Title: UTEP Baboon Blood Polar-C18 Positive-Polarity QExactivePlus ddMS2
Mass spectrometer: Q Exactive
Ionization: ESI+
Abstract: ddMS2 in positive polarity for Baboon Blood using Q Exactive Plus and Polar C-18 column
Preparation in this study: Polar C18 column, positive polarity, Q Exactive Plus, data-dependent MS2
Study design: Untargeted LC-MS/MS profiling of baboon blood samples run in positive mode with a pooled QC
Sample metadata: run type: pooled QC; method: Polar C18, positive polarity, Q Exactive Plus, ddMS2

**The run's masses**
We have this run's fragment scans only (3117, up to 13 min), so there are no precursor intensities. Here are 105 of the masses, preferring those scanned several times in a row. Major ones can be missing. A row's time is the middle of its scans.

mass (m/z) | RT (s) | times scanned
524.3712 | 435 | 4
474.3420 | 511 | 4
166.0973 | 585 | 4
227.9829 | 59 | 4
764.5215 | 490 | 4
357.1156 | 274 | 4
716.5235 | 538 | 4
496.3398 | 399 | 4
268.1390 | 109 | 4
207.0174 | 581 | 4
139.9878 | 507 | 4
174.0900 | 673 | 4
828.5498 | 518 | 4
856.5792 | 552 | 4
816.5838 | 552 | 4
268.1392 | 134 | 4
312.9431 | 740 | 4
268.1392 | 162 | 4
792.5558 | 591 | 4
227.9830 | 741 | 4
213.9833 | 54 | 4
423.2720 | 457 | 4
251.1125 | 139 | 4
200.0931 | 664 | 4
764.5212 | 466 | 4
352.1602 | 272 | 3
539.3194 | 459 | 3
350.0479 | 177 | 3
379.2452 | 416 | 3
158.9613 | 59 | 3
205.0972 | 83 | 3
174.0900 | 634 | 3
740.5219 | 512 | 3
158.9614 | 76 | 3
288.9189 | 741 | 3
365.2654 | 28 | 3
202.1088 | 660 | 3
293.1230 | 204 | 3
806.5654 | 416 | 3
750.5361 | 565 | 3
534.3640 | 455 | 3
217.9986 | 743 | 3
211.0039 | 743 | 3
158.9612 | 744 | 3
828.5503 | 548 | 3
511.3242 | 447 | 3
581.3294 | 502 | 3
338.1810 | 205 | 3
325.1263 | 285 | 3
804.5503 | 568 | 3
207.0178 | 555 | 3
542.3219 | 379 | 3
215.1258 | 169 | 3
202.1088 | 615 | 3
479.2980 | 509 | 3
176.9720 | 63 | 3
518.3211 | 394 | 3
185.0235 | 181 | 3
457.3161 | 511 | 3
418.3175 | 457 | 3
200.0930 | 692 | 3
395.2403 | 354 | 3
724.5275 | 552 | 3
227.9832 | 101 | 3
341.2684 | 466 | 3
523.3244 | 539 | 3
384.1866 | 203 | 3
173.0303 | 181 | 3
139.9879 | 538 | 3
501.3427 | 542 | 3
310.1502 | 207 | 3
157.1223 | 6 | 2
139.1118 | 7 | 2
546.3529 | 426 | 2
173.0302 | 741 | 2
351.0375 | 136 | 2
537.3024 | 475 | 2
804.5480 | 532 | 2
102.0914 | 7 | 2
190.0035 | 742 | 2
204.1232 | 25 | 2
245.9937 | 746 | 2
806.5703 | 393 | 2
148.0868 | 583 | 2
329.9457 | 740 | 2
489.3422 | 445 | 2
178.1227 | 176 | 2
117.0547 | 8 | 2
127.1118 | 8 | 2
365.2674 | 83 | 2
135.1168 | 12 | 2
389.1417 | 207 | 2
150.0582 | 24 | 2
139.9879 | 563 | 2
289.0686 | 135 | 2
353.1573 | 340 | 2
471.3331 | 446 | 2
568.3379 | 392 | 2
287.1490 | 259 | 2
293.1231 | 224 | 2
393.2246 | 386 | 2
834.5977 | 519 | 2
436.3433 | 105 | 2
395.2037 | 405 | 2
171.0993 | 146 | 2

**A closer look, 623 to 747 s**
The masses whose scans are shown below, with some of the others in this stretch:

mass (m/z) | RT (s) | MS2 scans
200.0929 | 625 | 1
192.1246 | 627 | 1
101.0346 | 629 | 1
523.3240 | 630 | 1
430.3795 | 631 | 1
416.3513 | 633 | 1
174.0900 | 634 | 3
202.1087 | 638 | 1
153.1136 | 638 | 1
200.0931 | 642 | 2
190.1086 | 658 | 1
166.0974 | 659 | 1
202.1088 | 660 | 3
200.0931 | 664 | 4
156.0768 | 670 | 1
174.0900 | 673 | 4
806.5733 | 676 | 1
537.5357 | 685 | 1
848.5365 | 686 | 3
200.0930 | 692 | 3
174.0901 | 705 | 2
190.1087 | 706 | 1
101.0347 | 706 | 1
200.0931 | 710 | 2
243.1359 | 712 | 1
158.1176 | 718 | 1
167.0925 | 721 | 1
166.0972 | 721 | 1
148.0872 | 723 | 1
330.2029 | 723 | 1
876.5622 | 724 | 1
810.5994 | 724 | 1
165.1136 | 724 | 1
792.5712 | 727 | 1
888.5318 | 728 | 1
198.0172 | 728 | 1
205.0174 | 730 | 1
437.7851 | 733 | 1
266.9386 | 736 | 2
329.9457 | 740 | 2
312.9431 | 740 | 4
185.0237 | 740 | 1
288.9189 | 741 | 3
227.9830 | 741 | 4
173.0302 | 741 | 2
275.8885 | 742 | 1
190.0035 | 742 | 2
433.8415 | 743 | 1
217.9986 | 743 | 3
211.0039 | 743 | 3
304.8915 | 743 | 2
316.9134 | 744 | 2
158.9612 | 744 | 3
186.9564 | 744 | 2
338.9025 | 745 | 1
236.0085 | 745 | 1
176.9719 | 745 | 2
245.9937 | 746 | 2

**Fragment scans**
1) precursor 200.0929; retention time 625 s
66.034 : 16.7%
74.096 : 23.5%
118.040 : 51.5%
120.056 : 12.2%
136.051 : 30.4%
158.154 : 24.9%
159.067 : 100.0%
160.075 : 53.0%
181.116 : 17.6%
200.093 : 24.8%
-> Tentative composition C10H10N5+.
Peak assignments: 66.034 = C4H4N+; 118.040 = C6H4N3+ loss of C4H6N2; 120.056 = C6H6N3+ loss of C4H4N2; 159.067 = C8H7N4+ loss of C2H3N; 160.075 = C8H8N4+•; 200.093 = precursor

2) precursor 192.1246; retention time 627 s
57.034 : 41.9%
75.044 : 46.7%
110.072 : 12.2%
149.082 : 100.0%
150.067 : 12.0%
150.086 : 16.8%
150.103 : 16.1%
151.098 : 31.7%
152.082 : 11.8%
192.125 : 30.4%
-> Tentative composition C9H14N5+. The call may need more than this one scan.
Peak assignments: 110.072 = C5H8N3+ loss of C4H6N2; 149.082 = C7H9N4+ loss of C2H5N; 150.103 = C8H12N3+ loss of CH2N2; 151.098 = C7H11N4+ loss of C2H3N; 192.125 = precursor

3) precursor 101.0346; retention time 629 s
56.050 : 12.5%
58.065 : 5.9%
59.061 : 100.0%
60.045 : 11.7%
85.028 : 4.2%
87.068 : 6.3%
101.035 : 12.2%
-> Likely formula C3H4N2O2 ([M+H]+, ion C3H5N2O2+). Some main peaks are unassigned, so the spectrum may be mixed.

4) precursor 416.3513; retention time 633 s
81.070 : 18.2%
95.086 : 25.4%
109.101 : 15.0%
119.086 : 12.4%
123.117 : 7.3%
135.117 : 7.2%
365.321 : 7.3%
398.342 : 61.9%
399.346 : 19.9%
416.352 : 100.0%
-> Likely formula C27H45NO2 ([M+H]+, ion C27H46NO2+). Class: Steroids and steroid derivatives.
Peak assignments: 81.070 = C6H9+; 95.086 = C7H11+; 109.101 = C8H13+; 119.086 = C9H11+; 123.117 = C9H15+; 135.117 = C10H15+; 398.342 = C27H44NO+ loss of H2O; 416.352 = precursor
Candidates for C27H45NO2 [M+H]+, with the chance of each: CC(C)CCCC(C)C1CCC2C3CCC4CC(=NO)C5OC5C4(C)C3CCC12C, p=0.10; CC(C)CCCC(C)C1CCC2C3CC(=NO)C4=CC(O)CCC4(C)C3CCC12C, p=0.09; CC(C)CCCC(C)C1CCC2C3C(=NO)C=C4CC(O)CCC4(C)C3CCC12C, p=0.09; none of these, p=0.72

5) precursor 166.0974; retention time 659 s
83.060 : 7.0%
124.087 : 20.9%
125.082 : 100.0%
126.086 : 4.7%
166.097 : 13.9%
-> Tentative composition C8H12N3O+. The call may need more than this one scan.

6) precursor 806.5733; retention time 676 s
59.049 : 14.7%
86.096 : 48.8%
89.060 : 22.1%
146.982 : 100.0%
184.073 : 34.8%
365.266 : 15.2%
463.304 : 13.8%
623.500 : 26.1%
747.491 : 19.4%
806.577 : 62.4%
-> By mass alone: 89.060 C4H9O2+, 86.096 C5H12N+, 59.049 C3H7O+. Possible markers: 89.060 (polyethylene glycol unit). No confident formula. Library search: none.

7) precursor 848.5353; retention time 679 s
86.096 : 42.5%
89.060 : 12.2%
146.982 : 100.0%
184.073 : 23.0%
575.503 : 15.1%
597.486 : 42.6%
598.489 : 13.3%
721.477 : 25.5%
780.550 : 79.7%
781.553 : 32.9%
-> By mass alone: 89.060 C4H9O2+, 86.096 C5H12N+. No confident formula. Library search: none.

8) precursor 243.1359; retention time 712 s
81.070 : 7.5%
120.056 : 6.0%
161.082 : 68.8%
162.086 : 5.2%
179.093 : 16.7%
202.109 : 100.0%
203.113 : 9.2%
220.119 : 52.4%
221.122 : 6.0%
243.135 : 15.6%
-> Tentative composition C12H15N6+. This ion alone may not settle the call.
Peak assignments: 81.070 = C6H9+; 120.056 = C6H6N3+; 161.082 = C8H9N4+ loss of C4H6N2; 202.109 = C10H12N5+ loss of C2H3N; 243.135 = precursor

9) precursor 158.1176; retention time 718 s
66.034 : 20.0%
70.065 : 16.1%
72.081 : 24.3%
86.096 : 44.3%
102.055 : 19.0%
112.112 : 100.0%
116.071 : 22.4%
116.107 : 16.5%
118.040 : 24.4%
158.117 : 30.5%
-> Likely formula C8H15NO2 ([M+H]+, ion C8H16NO2+).
Peak assignments: 66.034 = C4H4N+; 70.065 = C4H8N+ loss of C4H8O2; 72.081 = C4H10N+ loss of C4H6O2; 86.096 = C5H12N+ loss of C3H4O2; 102.055 = C4H8NO2+ loss of C4H8; 112.112 = C7H14N+ loss of CH2O2; 116.071 = C5H10NO2+ loss of C3H6; 116.107 = C6H14NO+ loss of C2H2O; 158.117 = precursor

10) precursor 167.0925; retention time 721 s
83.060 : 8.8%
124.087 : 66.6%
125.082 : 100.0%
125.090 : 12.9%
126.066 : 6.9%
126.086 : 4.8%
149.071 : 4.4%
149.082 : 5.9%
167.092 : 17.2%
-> Likely formula C7H10N4O ([M+H]+, ion C7H11N4O+).
Peak assignments: 83.060 = C4H7N2+ loss of C3H4N2O; 124.087 = C6H10N3+ loss of HNCO; 125.082 = C5H9N4+ loss of C2H2O; 126.066 = C5H8N3O+ loss of C2H3N; 149.082 = C7H9N4+ loss of H2O; 167.092 = precursor
Candidates for C7H10N4O [M+H]+, with the chance of each: N-(2-amino-6-methylpyrimidin-4-yl)acetamide, CC(=O)Nc1cc(C)nc(N)n1, p=0.06; CC(=O)Nc1nnc(C)c(C)n1 (in silico), p=0.05; none of these, p=0.89

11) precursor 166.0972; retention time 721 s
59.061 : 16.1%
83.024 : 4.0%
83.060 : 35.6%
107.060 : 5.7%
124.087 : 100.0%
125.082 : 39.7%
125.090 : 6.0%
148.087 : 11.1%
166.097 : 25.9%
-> Ion formula C8H12N3O+; adduct and structure open.
Peak assignments: 59.061 = C2H7N2+; 83.024 = C3H3N2O+ loss of C5H9N; 83.060 = C4H7N2+ loss of C4H5NO; 107.060 = C6H7N2+ loss of C2H5NO; 124.087 = C6H10N3+ loss of C2H2O; 148.087 = C8H10N3+ loss of H2O; 166.097 = precursor

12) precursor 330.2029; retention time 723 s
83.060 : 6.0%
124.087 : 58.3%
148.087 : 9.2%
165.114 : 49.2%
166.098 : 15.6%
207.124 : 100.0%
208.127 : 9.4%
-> By mass alone: 166.098 C8H12N3O+, 165.114 C8H13N4+, 124.087 C6H10N3+, 83.060 C4H7N2+. No confident formula. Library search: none.

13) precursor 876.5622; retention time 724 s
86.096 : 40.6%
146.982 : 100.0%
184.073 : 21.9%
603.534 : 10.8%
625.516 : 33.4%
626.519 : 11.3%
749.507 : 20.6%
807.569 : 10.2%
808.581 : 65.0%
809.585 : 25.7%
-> By mass alone: 86.096 C5H12N+. No confident formula. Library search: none.

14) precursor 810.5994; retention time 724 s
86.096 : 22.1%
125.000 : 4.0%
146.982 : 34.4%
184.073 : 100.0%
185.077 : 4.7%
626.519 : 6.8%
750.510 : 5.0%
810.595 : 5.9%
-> Likely formula C46H84NO8P ([M+H]+, ion C46H85NO8P+). Class: Glycerophospholipids.
Peak assignments: 86.096 = C5H12N+; 125.000 = C2H6O4P+; 184.073 = C5H15NO4P+; 810.595 = precursor

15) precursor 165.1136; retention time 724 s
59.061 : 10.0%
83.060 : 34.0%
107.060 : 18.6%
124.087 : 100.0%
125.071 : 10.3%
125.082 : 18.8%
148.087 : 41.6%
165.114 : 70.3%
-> Ion formula C8H13N4+; adduct and structure open.
Peak assignments: 59.061 = C2H7N2+; 83.060 = C4H7N2+ loss of C4H6N2; 107.060 = C6H7N2+ loss of C2H6N2; 124.087 = C6H10N3+ loss of C2H3N; 125.082 = C5H9N4+ loss of C3H4; 148.087 = C8H10N3+ loss of NH3; 165.114 = precursor

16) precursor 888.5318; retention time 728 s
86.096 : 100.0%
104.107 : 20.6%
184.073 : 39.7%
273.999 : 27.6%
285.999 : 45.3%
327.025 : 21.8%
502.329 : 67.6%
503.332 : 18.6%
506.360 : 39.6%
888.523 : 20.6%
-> By mass alone: 104.107 C5H14NO+, 86.096 C5H12N+. Possible markers: 104.107 (choline). No confident formula. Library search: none.

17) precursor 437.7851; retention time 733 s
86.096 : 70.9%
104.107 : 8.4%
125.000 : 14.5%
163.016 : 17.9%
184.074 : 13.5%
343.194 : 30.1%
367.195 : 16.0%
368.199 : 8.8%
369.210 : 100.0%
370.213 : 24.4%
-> By mass alone: 104.107 C5H14NO+, 86.096 C5H12N+. No confident formula. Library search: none.

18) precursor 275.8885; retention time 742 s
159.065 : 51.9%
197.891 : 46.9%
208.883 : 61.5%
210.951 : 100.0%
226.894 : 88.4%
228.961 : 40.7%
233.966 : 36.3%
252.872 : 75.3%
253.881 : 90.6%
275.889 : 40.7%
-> Likely inorganic or metal-containing ion.

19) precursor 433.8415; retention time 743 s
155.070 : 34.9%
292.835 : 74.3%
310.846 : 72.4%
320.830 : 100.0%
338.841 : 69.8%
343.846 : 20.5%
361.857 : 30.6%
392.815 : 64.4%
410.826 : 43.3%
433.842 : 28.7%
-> Likely inorganic or metal-containing ion.

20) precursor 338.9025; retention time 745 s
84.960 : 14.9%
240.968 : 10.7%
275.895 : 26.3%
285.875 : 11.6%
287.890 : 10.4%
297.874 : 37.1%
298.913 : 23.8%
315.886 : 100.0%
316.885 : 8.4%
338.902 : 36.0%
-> Likely inorganic or metal-containing ion.

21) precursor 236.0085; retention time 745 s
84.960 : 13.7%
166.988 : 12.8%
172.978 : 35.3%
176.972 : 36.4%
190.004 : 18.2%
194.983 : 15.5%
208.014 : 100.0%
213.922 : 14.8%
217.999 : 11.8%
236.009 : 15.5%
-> Precursor loses H2O to 217.999, CO to 208.014, CH2O2 to 190.004. No confident formula. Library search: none.

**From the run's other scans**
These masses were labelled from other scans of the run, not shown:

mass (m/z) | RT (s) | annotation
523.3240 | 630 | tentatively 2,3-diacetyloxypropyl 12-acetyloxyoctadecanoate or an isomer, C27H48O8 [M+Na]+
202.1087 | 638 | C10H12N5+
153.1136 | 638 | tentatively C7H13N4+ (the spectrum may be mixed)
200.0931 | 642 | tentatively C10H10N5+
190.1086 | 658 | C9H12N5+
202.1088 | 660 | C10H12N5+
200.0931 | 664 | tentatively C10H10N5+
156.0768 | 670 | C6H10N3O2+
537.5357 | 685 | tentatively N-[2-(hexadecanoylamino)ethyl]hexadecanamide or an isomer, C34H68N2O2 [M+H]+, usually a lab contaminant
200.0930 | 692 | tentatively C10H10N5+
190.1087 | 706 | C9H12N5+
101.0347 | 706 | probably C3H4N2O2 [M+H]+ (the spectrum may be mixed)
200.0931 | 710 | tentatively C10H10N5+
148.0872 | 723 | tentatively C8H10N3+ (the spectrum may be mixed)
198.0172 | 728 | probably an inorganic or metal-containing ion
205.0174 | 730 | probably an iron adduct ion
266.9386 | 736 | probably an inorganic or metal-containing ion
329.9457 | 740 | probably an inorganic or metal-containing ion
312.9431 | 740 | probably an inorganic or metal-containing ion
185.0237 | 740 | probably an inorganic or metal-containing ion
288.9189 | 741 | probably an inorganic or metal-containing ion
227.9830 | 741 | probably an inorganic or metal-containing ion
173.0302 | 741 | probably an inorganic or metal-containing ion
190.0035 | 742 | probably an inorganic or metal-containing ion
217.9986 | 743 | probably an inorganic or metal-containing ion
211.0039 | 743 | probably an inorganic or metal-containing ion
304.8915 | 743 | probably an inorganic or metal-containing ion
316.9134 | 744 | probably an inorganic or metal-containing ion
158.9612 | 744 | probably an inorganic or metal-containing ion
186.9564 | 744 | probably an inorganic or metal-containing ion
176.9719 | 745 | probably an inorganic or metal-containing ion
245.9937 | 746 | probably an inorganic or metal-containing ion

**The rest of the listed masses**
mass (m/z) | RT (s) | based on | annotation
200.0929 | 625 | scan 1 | tentatively C10H10N5+
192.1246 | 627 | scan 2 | tentatively C9H14N5+
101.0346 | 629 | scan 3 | probably C3H4N2O2 [M+H]+ (the spectrum may be mixed)
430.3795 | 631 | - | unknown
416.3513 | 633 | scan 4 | probably C27H45NO2 [M+H]+
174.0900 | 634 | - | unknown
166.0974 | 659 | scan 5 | tentatively C8H12N3O+
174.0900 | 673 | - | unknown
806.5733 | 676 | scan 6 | unknown
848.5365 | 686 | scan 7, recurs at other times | unknown (perhaps background, or a peak's tail)
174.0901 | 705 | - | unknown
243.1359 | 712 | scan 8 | tentatively C12H15N6+
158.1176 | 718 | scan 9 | probably C8H15NO2 [M+H]+
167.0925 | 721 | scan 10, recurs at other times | probably C7H10N4O [M+H]+ (perhaps background, or a peak's tail)
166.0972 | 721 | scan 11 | C8H12N3O+
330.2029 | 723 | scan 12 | unknown
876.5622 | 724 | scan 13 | unknown
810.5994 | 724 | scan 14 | probably C46H84NO8P [M+H]+
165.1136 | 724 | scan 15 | C8H13N4+
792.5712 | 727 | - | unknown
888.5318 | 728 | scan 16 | unknown
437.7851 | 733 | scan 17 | unknown
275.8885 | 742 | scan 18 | probably an inorganic or metal-containing ion
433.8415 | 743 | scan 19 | probably an inorganic or metal-containing ion
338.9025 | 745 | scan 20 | probably an inorganic or metal-containing ion
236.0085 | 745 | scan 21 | unknown